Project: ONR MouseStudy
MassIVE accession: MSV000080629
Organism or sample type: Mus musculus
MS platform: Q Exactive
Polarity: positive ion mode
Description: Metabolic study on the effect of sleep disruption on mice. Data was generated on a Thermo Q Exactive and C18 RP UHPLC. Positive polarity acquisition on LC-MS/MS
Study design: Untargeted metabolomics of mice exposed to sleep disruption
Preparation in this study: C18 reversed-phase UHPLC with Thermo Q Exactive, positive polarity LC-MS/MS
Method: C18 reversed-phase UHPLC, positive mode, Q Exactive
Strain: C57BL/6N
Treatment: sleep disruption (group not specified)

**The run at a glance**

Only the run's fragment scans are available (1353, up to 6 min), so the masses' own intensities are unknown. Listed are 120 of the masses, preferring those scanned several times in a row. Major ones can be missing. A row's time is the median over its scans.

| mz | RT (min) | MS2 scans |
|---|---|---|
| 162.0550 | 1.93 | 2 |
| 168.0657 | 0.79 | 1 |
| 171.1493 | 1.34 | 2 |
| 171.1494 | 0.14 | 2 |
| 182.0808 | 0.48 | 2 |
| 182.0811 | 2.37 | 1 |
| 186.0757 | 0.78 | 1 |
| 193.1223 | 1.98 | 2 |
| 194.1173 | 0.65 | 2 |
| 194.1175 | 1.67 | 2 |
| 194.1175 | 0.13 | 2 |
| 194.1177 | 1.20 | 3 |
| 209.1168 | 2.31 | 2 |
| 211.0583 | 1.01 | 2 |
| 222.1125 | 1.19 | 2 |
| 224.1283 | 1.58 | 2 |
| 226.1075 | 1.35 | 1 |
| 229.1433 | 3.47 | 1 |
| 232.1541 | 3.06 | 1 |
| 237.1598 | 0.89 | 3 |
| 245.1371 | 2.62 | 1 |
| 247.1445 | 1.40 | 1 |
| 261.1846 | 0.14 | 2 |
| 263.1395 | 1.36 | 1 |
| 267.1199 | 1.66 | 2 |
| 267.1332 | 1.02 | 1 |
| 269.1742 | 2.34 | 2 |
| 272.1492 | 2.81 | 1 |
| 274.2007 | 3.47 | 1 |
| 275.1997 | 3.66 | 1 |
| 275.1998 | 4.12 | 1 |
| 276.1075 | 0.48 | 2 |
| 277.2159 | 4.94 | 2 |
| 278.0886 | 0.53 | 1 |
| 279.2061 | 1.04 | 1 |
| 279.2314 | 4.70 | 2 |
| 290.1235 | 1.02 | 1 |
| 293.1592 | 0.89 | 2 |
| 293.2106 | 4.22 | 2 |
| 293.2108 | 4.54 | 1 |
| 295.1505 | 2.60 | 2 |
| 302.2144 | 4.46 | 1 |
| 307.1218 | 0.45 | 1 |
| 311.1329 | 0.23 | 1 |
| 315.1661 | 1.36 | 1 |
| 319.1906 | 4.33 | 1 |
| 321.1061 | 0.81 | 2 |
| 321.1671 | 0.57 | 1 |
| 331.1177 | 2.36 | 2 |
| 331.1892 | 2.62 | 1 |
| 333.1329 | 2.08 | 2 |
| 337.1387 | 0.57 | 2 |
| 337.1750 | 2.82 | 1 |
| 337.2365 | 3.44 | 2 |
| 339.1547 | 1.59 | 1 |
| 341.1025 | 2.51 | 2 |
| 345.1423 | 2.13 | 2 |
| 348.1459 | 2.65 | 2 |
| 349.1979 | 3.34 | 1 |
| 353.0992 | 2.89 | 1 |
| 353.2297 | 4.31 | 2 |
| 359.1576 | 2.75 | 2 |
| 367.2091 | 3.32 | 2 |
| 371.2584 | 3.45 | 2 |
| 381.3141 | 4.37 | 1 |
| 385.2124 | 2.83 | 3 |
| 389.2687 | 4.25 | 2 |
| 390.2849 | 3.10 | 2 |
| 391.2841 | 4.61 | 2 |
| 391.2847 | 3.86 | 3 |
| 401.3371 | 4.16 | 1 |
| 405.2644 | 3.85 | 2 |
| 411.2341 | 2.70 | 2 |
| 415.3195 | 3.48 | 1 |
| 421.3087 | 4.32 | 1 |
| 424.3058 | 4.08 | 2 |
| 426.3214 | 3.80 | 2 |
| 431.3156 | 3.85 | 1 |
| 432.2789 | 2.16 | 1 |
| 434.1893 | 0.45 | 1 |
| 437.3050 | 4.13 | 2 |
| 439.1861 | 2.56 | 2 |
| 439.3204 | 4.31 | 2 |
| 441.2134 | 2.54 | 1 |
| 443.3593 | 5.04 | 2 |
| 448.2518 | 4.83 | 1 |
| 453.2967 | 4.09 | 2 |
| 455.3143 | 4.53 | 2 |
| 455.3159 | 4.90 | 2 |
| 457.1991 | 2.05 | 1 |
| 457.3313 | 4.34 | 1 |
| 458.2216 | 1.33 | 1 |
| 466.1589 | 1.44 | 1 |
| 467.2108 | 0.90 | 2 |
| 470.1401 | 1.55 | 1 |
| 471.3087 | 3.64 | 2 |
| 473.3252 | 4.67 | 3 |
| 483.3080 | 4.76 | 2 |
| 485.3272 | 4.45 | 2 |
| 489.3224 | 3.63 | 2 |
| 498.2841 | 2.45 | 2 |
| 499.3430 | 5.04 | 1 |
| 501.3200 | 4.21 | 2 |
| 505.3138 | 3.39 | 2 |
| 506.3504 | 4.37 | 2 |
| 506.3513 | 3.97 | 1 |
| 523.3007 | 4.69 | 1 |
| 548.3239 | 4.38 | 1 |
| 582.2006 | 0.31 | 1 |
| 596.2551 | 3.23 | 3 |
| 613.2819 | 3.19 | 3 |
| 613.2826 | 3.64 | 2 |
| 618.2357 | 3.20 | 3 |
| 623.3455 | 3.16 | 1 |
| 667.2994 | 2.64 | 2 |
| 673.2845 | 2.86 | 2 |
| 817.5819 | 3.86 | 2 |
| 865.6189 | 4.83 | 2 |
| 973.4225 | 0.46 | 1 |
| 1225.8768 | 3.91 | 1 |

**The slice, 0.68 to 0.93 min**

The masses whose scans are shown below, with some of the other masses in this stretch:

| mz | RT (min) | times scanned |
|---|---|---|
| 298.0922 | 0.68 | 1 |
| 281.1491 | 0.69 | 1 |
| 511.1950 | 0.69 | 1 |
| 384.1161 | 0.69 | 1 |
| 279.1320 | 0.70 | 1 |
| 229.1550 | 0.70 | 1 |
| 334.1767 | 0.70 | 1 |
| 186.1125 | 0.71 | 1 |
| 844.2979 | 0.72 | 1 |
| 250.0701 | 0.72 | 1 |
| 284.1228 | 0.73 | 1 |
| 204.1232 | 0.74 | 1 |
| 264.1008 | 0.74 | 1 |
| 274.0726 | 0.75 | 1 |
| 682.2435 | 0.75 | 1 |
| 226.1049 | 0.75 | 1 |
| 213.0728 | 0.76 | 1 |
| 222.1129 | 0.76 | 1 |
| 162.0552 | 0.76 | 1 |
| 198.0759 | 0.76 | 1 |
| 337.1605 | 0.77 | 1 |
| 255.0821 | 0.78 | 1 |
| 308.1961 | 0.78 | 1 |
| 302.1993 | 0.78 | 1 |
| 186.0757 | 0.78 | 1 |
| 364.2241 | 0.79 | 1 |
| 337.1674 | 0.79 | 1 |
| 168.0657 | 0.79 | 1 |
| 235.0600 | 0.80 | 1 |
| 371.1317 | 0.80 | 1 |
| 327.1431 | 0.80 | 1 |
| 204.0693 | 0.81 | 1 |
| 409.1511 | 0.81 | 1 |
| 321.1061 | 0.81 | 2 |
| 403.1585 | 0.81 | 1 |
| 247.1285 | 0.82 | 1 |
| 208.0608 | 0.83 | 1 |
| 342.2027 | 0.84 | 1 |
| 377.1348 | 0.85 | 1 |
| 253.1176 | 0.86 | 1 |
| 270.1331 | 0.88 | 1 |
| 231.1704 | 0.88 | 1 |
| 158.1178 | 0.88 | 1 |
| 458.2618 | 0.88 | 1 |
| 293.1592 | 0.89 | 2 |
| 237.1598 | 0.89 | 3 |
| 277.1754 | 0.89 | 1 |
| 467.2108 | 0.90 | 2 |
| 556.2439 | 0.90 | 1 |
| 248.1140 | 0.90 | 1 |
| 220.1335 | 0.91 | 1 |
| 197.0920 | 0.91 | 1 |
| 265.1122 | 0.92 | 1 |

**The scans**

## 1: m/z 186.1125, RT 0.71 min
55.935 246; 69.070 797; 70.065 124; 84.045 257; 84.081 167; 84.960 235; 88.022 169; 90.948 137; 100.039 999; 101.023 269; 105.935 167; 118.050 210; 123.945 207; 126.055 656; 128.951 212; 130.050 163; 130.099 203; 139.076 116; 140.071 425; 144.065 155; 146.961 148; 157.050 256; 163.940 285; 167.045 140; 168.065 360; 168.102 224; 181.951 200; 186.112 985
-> Best ion formula, uncertain: C9H16NO3+. Estimated probability 0.72.
Assigned peaks:
  69.070 C5H9+
  70.065 C4H8N+
  84.045 C4H6NO+
  84.081 C5H10N+
  100.039 C4H6NO2+ (loss of C5H10O)
  101.023 C4H5O3+ (loss of C5H11N)
  118.050 C4H8NO3+ (loss of C5H8)
  126.055 C6H8NO2+ (loss of C3H8O)
  130.050 C5H8NO3+ (loss of C4H8)
  139.076 C8H11O2+ (loss of CH5NO)
  140.071 C7H10NO2+ (loss of C2H6O)
  144.065 C6H10NO3+ (loss of C3H6)
  168.102 C9H14NO2+ (loss of H2O)
  186.112 C9H16NO3+ precursor

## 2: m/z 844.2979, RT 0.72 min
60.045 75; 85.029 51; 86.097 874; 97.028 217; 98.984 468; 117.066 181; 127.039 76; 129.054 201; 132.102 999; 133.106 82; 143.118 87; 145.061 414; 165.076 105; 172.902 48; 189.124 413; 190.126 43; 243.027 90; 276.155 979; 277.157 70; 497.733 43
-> By mass alone: 145.061 C5H9N2O3+, 117.066 C4H9N2O2+, 86.097 C5H12N+, 85.029 C4H5O2+, 60.045 C2H6NO+. Often a marker: 86.097 (leucine or isoleucine immonium); isomers are possible. Formula: undetermined. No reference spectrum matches.

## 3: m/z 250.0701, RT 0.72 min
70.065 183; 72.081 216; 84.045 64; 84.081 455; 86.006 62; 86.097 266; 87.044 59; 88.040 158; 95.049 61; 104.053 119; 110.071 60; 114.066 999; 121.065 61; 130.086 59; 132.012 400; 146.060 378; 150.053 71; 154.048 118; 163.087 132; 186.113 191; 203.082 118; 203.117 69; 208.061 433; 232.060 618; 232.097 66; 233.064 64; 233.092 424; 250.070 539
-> Best ion formula, uncertain: C12H12NO5+. This scan alone may not settle the call.

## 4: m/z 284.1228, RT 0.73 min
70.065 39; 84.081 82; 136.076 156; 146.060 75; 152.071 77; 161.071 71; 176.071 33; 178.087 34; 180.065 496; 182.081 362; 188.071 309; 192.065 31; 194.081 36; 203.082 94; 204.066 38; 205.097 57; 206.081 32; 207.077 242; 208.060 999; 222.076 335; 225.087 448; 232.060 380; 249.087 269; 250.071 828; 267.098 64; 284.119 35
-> Best ion formula, uncertain: C12H18N3O5+. This scan alone may not settle the call. Estimated probability 0.87.
Assigned peaks:
  84.081 C5H10N+
  136.076 C8H10NO+
  146.060 C9H8NO+
  152.071 C8H10NO2+
  161.071 C9H9N2O+
  180.065 C9H10NO3+
  182.081 C9H12NO3+
  188.071 C11H10NO2+
  203.082 C11H11N2O2+
  205.097 C11H13N2O2+ (loss of CH5NO3)
  207.077 C10H11N2O3+ (loss of C2H7NO2)
  208.060 C10H10NO4+ (loss of C2H8N2O)
  222.076 C11H12NO4+ (loss of CH6N2O)
  225.087 C10H13N2O4+ (loss of C2H5NO)
  249.087 C12H13N2O4+ (loss of H2O + NH3)
  267.098 C12H15N2O5+ (loss of NH3)

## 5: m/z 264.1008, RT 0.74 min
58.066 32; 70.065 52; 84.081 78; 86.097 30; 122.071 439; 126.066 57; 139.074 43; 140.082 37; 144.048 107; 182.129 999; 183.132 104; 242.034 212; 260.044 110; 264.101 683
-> By mass alone: 126.066 C5H8N3O+, 84.081 C5H10N+, 70.065 C4H8N+. Candidate ion formulas, none certain: C9H18N3O4S+ 0.12. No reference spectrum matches.

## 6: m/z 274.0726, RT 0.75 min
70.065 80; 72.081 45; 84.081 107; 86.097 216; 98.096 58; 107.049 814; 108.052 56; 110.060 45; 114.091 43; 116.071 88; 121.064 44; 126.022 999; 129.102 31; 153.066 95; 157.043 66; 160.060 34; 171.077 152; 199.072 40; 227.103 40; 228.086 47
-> Likely formula C11H15NO5S ([M+H]+, ion C11H16NO5S+). Estimated probability 0.96. Likely class: Phenols.
Candidates for C11H15NO5S [M+H]+, with the chance of each:
  2-[3-(4-hydroxyphenyl)propanoylamino]ethanesulfonic acid, O=C(CCc1ccc(O)cc1)NCCS(=O)(=O)O (in silico), p=22%
  other, p=78%
Assigned peaks:
  70.065 C4H8N+
  72.081 C4H10N+
  84.081 C5H10N+
  86.097 C5H12N+
  98.096 C6H12N+
  107.049 C7H7O+
  110.060 C6H8NO+
  114.091 C6H12NO+
  116.071 C5H10NO2+
  121.064 C8H9O+
  126.022 C2H8NO3S+
  228.086 C10H14NO5+ (loss of CH2S)

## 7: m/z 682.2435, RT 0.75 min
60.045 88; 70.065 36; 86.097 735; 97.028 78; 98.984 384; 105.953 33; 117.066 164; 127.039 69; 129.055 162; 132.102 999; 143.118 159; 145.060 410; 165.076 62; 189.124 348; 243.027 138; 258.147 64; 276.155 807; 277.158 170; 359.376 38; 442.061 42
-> By mass alone: 145.060 C5H9N2O3+, 117.066 C4H9N2O2+, 86.097 C5H12N+, 60.045 C2H6NO+. Often a marker: 86.097 (leucine or isoleucine immonium); isomers are possible. Formula: undetermined. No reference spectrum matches.

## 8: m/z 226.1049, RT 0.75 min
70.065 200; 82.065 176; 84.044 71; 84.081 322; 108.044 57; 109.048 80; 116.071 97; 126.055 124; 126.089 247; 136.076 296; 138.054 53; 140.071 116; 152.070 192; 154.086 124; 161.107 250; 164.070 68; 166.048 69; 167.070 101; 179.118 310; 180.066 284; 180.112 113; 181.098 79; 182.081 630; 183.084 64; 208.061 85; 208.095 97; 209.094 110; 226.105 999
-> Likely formula C9H17NO4 ([M+Na]+, ion C9H17NNaO4+). This ion alone may not settle the call. Estimated probability 0.92.
Assigned peaks:
  70.065 C4H8N+
  82.065 C5H8N+
  84.044 C4H6NO+
  84.081 C5H10N+
  108.044 C6H6NO+
  116.071 C5H10NO2+
  126.055 C6H8NO2+
  126.089 C5H13NNaO+
  136.076 C8H10NO+
  138.054 C7H8NO2+
  140.071 C7H10NO2+
  152.070 C8H10NO2+
  154.086 C8H12NO2+
  166.048 C6H9NNaO3+ (loss of C3H8O)
  167.070 C9H11O3+
  208.095 C9H15NNaO3+ (loss of H2O)
  226.105 C9H17NNaO4+ precursor

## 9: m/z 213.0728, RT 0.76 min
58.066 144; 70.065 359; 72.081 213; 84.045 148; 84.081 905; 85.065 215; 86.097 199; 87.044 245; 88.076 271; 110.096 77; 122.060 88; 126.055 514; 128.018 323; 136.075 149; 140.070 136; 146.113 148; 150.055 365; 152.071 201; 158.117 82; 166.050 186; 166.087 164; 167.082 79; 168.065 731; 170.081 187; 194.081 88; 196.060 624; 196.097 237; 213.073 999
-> By mass alone: 87.044 C4H7O2+. Formula: undetermined. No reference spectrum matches.

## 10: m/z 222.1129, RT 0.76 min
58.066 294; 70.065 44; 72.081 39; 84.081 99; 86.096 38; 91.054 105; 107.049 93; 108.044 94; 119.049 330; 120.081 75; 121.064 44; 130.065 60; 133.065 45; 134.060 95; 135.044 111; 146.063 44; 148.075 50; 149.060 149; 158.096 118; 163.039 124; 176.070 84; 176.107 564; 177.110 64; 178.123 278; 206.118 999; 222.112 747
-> Likely formula C12H15NO3 ([M+H]+, ion C12H16NO3+). Estimated probability 0.73.
Assigned peaks:
  58.066 C3H8N+
  70.065 C4H8N+
  84.081 C5H10N+
  91.054 C7H7+
  107.049 C7H7O+
  108.044 C6H6NO+
  119.049 C8H7O+
  120.081 C8H10N+
  121.064 C8H9O+
  130.065 C9H8N+ (loss of C3H8O3)
  133.065 C9H9O+ (loss of C3H7NO2)
  134.060 C8H8NO+ (loss of C4H8O2)
  135.044 C8H7O2+ (loss of C4H9NO)
  148.075 C9H10NO+ (loss of C3H6O2)
  149.060 C9H9O2+ (loss of C3H7NO)
  158.096 C11H12N+ (loss of CH2O2 + H2O)
  163.039 C9H7O3+ (loss of C3H9N)
  176.070 C10H10NO2+ (loss of C2H6O)
  176.107 C11H14NO+ (loss of CH2O2)
  178.123 C11H16NO+ (loss of CO2)
  222.112 C12H16NO3+ precursor

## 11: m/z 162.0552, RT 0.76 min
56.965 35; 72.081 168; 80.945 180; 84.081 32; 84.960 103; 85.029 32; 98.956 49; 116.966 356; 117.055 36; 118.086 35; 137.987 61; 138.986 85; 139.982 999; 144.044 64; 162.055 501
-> Best ion formula, uncertain: C9H8NO2+. Possibly formed in the source. Some main peaks are unassigned, so the spectrum may be mixed.

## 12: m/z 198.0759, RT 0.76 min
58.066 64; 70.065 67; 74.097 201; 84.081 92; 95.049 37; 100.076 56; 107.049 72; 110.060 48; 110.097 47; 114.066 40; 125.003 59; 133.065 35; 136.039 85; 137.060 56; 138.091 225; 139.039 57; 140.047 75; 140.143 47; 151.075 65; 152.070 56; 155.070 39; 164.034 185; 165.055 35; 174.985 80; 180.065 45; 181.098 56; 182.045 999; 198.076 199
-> Ion formula C9H12NO4+; adduct and structure open. Estimated probability 1.00.
Assigned peaks:
  58.066 C3H8N+
  70.065 C4H8N+
  84.081 C5H10N+
  100.076 C5H10NO+ (loss of C4H2O3)
  107.049 C7H7O+ (loss of C2H5NO3)
  110.060 C6H8NO+ (loss of C3H4O3)
  110.097 C7H12N+ (loss of C2O4)
  136.039 C7H6NO2+ (loss of C2H6O2)
  137.060 C8H9O2+ (loss of CH3NO2)
  139.039 C7H7O3+ (loss of C2H5NO)
  152.070 C8H10NO2+ (loss of CH2O2)
  164.034 C8H6NO3+
  180.065 C9H10NO3+ (loss of H2O)
  182.045 C8H8NO4+ (loss of CH4)
  198.076 C9H12NO4+ precursor

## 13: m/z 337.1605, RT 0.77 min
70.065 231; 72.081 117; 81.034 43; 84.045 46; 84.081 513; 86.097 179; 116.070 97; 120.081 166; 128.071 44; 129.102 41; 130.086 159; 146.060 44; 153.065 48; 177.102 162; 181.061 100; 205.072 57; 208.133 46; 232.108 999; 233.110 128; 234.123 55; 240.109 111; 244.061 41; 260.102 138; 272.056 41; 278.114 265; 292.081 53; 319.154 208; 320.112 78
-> By mass alone: 120.081 C8H10N+, 116.070 C5H10NO2+, 86.097 C5H12N+, 84.081 C5H10N+, 72.081 C4H10N+, 70.065 C4H8N+. Often a marker: 120.081 (phenylalanine immonium), 86.097 (leucine or isoleucine immonium), 84.081 (lysine or pipecolate immonium); isomers are possible. Formula: undetermined. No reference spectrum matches.

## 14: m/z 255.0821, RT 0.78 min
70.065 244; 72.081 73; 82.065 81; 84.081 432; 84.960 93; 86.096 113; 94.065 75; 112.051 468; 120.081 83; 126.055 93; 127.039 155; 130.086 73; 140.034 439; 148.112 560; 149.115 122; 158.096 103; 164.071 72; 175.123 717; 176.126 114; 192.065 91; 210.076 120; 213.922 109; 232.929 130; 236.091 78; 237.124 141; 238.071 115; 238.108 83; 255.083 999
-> By mass alone: 70.065 C4H8N+. Often a marker: 70.065 (proline immonium); isomers are possible. Formula: undetermined. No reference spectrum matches.

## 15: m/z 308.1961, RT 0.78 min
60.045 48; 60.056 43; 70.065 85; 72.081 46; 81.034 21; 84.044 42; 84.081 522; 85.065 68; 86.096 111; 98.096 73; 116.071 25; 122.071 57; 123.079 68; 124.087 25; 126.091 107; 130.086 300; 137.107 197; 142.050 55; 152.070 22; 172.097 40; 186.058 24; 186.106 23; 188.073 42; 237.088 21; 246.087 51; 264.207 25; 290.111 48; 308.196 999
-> Best ion formula, uncertain: C16H26N3O3+. Estimated probability 0.54.
Assigned peaks:
  60.045 C2H6NO+
  70.065 C4H8N+
  72.081 C4H10N+
  81.034 C5H5O+
  84.044 C4H6NO+
  84.081 C5H10N+
  85.065 C5H9O+
  86.096 C5H12N+
  98.096 C6H12N+
  116.071 C5H10NO2+
  122.071 C6H8N3+
  123.079 C6H9N3+•
  124.087 C6H10N3+
  126.091 C7H12NO+
  130.086 C6H12NO2+
  137.107 C8H13N2+
  142.050 C6H8NO3+
  152.070 C8H10NO2+
  172.097 C8H14NO3+
  264.207 C15H26N3O+ (loss of CO2)
  308.196 C16H26N3O3+ precursor

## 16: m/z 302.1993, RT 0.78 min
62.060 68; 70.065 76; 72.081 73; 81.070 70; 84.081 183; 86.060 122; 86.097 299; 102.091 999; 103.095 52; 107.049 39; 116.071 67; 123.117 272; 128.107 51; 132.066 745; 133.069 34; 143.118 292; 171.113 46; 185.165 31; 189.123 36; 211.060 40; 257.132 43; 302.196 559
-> By mass alone: 123.117 C9H15+, 86.097 C5H12N+, 86.060 C4H8NO+, 84.081 C5H10N+, 81.070 C6H9+, 72.081 C4H10N+, 70.065 C4H8N+, 62.060 C2H8NO+. Often a marker: 86.097 (leucine or isoleucine immonium), 84.081 (lysine or pipecolate immonium); isomers are possible. Formula: undetermined. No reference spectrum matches.

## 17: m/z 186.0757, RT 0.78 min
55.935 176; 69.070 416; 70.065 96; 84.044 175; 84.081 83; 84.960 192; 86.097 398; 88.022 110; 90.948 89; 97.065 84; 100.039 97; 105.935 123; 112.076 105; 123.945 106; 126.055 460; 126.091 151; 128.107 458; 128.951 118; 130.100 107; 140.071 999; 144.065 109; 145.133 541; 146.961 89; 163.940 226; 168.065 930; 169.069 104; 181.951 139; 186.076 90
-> Likely formula C8H11NO4 ([M+H]+, ion C8H12NO4+). Estimated probability 0.86.
Assigned peaks:
  69.070 C5H9+
  70.065 C4H8N+
  84.044 C4H6NO+
  84.081 C5H10N+
  86.097 C5H12N+ (loss of C3O4)
  97.065 C6H9O+ (loss of C2H3NO3)
  100.039 C4H6NO2+ (loss of C4H6O2)
  112.076 C6H10NO+ (loss of C2H2O3)
  126.055 C6H8NO2+ (loss of C2H4O2)
  140.071 C7H10NO2+ (loss of CH2O2)
  144.065 C6H10NO3+ (loss of C2H2O)
  168.065 C8H10NO3+ (loss of H2O)
  186.076 C8H12NO4+ precursor

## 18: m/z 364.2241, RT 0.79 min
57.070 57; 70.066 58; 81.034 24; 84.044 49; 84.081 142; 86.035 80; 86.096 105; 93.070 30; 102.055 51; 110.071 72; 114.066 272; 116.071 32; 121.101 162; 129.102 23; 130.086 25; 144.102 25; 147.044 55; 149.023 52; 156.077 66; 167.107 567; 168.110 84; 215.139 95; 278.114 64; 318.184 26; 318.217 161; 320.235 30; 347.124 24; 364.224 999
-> Best ion formula, uncertain: C19H30N3O4+. This scan alone may not settle the call. Estimated probability 0.76.
Assigned peaks:
  57.070 C4H9+
  70.066 C4H8N+
  81.034 C5H5O+
  84.044 C4H6NO+
  84.081 C5H10N+
  86.096 C5H12N+
  93.070 C7H9+
  102.055 C4H8NO2+
  110.071 C5H8N3+
  114.066 C4H8N3O+
  129.102 C6H13N2O+
  130.086 C6H12NO2+
  144.102 C7H14NO2+
  147.044 C9H7O2+
  149.023 C8H5O3+
  156.077 C6H10N3O2+
  167.107 C10H15O2+
  215.139 C10H19N2O3+
  278.114 C13H16N3O4+ (loss of C6H14)
  318.217 C18H28N3O2+ (loss of CH2O2)
  320.235 C18H30N3O2+ (loss of CO2)
  364.224 C19H30N3O4+ precursor

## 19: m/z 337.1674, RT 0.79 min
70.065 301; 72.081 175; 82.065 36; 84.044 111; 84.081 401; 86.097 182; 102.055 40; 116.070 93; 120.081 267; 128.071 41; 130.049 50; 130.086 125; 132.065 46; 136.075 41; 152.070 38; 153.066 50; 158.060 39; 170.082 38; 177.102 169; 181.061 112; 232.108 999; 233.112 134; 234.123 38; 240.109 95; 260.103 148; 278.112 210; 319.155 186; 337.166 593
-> By mass alone: 120.081 C8H10N+, 116.070 C5H10NO2+, 86.097 C5H12N+, 84.081 C5H10N+, 84.044 C4H6NO+, 72.081 C4H10N+, 70.065 C4H8N+. Often a marker: 120.081 (phenylalanine immonium), 86.097 (leucine or isoleucine immonium), 84.081 (lysine or pipecolate immonium); isomers are possible. Candidate ion formulas, none certain: C17H26N2O3P+ 0.11. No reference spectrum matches.

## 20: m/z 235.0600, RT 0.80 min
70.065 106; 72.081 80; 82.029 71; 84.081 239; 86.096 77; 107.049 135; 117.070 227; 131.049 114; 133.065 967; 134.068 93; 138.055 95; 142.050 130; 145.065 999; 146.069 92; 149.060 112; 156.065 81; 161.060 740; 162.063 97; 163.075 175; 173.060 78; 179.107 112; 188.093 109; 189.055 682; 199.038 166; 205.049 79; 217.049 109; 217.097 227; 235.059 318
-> Ion C12H11O5+; neutral C12H10O5, RDBE 8; structure open.
Assigned peaks:
  107.049 C7H7O+
  117.070 C9H9+
  131.049 C9H7O+
  133.065 C9H9O+
  145.065 C10H9O+ (loss of C2H2O4)
  149.060 C9H9O2+ (loss of C3H2O3)
  161.060 C10H9O2+ (loss of C2H2O3)
  163.075 C10H11O2+ (loss of C2O3)
  173.060 C11H9O2+ (loss of CH2O3)
  189.055 C11H9O3+ (loss of CH2O2)
  199.038 C12H7O3+ (loss of 2 H2O)
  205.049 C11H9O4+ (loss of CH2O)
  217.049 C12H9O4+ (loss of H2O)
  235.059 C12H11O5+ precursor

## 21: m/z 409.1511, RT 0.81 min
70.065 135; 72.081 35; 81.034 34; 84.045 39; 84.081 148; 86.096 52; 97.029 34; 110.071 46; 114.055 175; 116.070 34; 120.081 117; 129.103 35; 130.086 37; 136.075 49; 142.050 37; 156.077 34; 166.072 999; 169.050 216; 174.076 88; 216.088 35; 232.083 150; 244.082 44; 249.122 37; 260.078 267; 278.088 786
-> By mass alone: 120.081 C8H10N+, 114.055 C5H8NO2+, 86.096 C5H12N+, 84.081 C5H10N+, 70.065 C4H8N+. Formula: undetermined. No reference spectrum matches.

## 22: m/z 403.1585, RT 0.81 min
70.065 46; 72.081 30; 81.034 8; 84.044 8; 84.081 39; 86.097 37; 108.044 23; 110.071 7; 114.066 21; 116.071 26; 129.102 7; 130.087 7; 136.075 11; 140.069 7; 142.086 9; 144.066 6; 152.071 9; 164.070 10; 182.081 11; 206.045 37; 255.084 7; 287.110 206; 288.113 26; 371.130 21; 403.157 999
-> By mass alone: 116.071 C5H10NO2+, 86.097 C5H12N+, 84.081 C5H10N+, 72.081 C4H10N+, 70.065 C4H8N+. Often a marker: 86.097 (leucine or isoleucine immonium), 84.081 (lysine or pipecolate immonium), 70.065 (proline immonium); isomers are possible. Formula: undetermined. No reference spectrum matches.

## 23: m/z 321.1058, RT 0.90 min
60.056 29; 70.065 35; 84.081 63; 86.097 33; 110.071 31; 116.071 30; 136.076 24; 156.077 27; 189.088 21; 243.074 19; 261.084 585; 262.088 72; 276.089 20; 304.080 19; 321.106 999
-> Ion formula C13H18N2NaO6+; adduct and structure open. This ion alone may not settle the call. Estimated probability 0.92.
Assigned peaks:
  70.065 C4H8N+
  84.081 C5H10N+
  86.097 C5H12N+
  116.071 C5H10NO2+
  136.076 C8H10NO+
  261.084 C11H14N2NaO4+ (loss of C2H4O2)
  321.106 C13H18N2NaO6+ precursor

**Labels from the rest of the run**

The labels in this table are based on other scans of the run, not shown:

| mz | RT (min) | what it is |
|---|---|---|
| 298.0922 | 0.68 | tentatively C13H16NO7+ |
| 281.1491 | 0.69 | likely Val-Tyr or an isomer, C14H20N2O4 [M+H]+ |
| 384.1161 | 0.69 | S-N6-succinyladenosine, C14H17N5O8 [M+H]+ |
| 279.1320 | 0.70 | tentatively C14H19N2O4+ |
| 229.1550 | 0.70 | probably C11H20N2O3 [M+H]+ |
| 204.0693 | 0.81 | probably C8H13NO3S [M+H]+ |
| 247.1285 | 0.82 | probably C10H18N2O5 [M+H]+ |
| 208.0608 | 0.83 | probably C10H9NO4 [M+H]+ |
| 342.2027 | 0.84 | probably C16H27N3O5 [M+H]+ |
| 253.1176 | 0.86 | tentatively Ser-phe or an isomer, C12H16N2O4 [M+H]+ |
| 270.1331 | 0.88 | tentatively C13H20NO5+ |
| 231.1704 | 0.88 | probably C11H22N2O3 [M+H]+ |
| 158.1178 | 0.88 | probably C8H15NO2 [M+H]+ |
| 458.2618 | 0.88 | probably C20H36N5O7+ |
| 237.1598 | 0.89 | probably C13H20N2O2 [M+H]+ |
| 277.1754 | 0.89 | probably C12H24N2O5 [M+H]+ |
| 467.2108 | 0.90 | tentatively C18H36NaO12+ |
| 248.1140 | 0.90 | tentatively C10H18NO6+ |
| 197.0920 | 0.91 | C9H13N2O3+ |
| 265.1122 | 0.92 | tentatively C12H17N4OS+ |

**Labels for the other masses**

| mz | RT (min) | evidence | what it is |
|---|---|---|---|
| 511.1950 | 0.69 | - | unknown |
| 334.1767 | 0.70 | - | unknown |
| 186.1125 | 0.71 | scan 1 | tentatively C9H16NO3+ |
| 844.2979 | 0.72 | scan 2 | unknown |
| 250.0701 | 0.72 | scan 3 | tentatively C12H12NO5+ |
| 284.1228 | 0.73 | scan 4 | tentatively C12H18N3O5+ |
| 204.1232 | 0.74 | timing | probably [M+H]+ of the molecule that gives 226.1049 (C9H17NO4) |
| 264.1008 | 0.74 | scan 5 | unknown |
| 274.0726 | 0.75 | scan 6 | probably C11H15NO5S [M+H]+ |
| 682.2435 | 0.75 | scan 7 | unknown |
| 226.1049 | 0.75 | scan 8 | probably C9H17NO4 [M+Na]+ |
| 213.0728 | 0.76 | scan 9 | unknown |
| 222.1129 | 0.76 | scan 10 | probably C12H15NO3 [M+H]+ |
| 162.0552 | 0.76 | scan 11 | tentatively C9H8NO2+ (the spectrum may be mixed) |
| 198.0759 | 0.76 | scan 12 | C9H12NO4+ |
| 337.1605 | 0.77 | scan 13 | unknown |
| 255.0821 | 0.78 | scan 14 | unknown |
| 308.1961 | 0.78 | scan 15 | tentatively C16H26N3O3+ |
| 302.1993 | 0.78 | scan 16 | unknown |
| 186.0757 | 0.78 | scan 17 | probably C8H11NO4 [M+H]+ |
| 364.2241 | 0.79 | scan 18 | tentatively C19H30N3O4+ |
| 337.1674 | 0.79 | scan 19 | unknown |
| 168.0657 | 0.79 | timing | probably [M+H-H2O]+ of the molecule that gives 186.0757 (C8H11NO4) |
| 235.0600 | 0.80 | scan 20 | C12H11O5+ |
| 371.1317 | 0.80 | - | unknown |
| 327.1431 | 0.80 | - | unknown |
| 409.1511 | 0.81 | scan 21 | unknown |
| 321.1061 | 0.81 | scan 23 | probably C13H18N2NaO6+ |
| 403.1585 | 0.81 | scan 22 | unknown |
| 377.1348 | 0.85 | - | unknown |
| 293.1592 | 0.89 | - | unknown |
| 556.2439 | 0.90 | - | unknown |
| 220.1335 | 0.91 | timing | probably [M+H-NH3]+ of the molecule that gives 237.1598 (C13H20N2O2) |

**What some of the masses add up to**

- At 0.75 min, 2 masses probably come from one molecule, C9H17NO4: 226.1049 [M+Na]+ and 204.1232 [M+H]+.
- At 0.78 min, 2 masses probably come from one molecule, C8H11NO4: 186.0757 [M+H]+ and 168.0657 [M+H-H2O]+.
- At 0.89 min, 2 masses probably come from one molecule, C13H20N2O2: 237.1598 [M+H]+ and 220.1335 [M+H-NH3]+.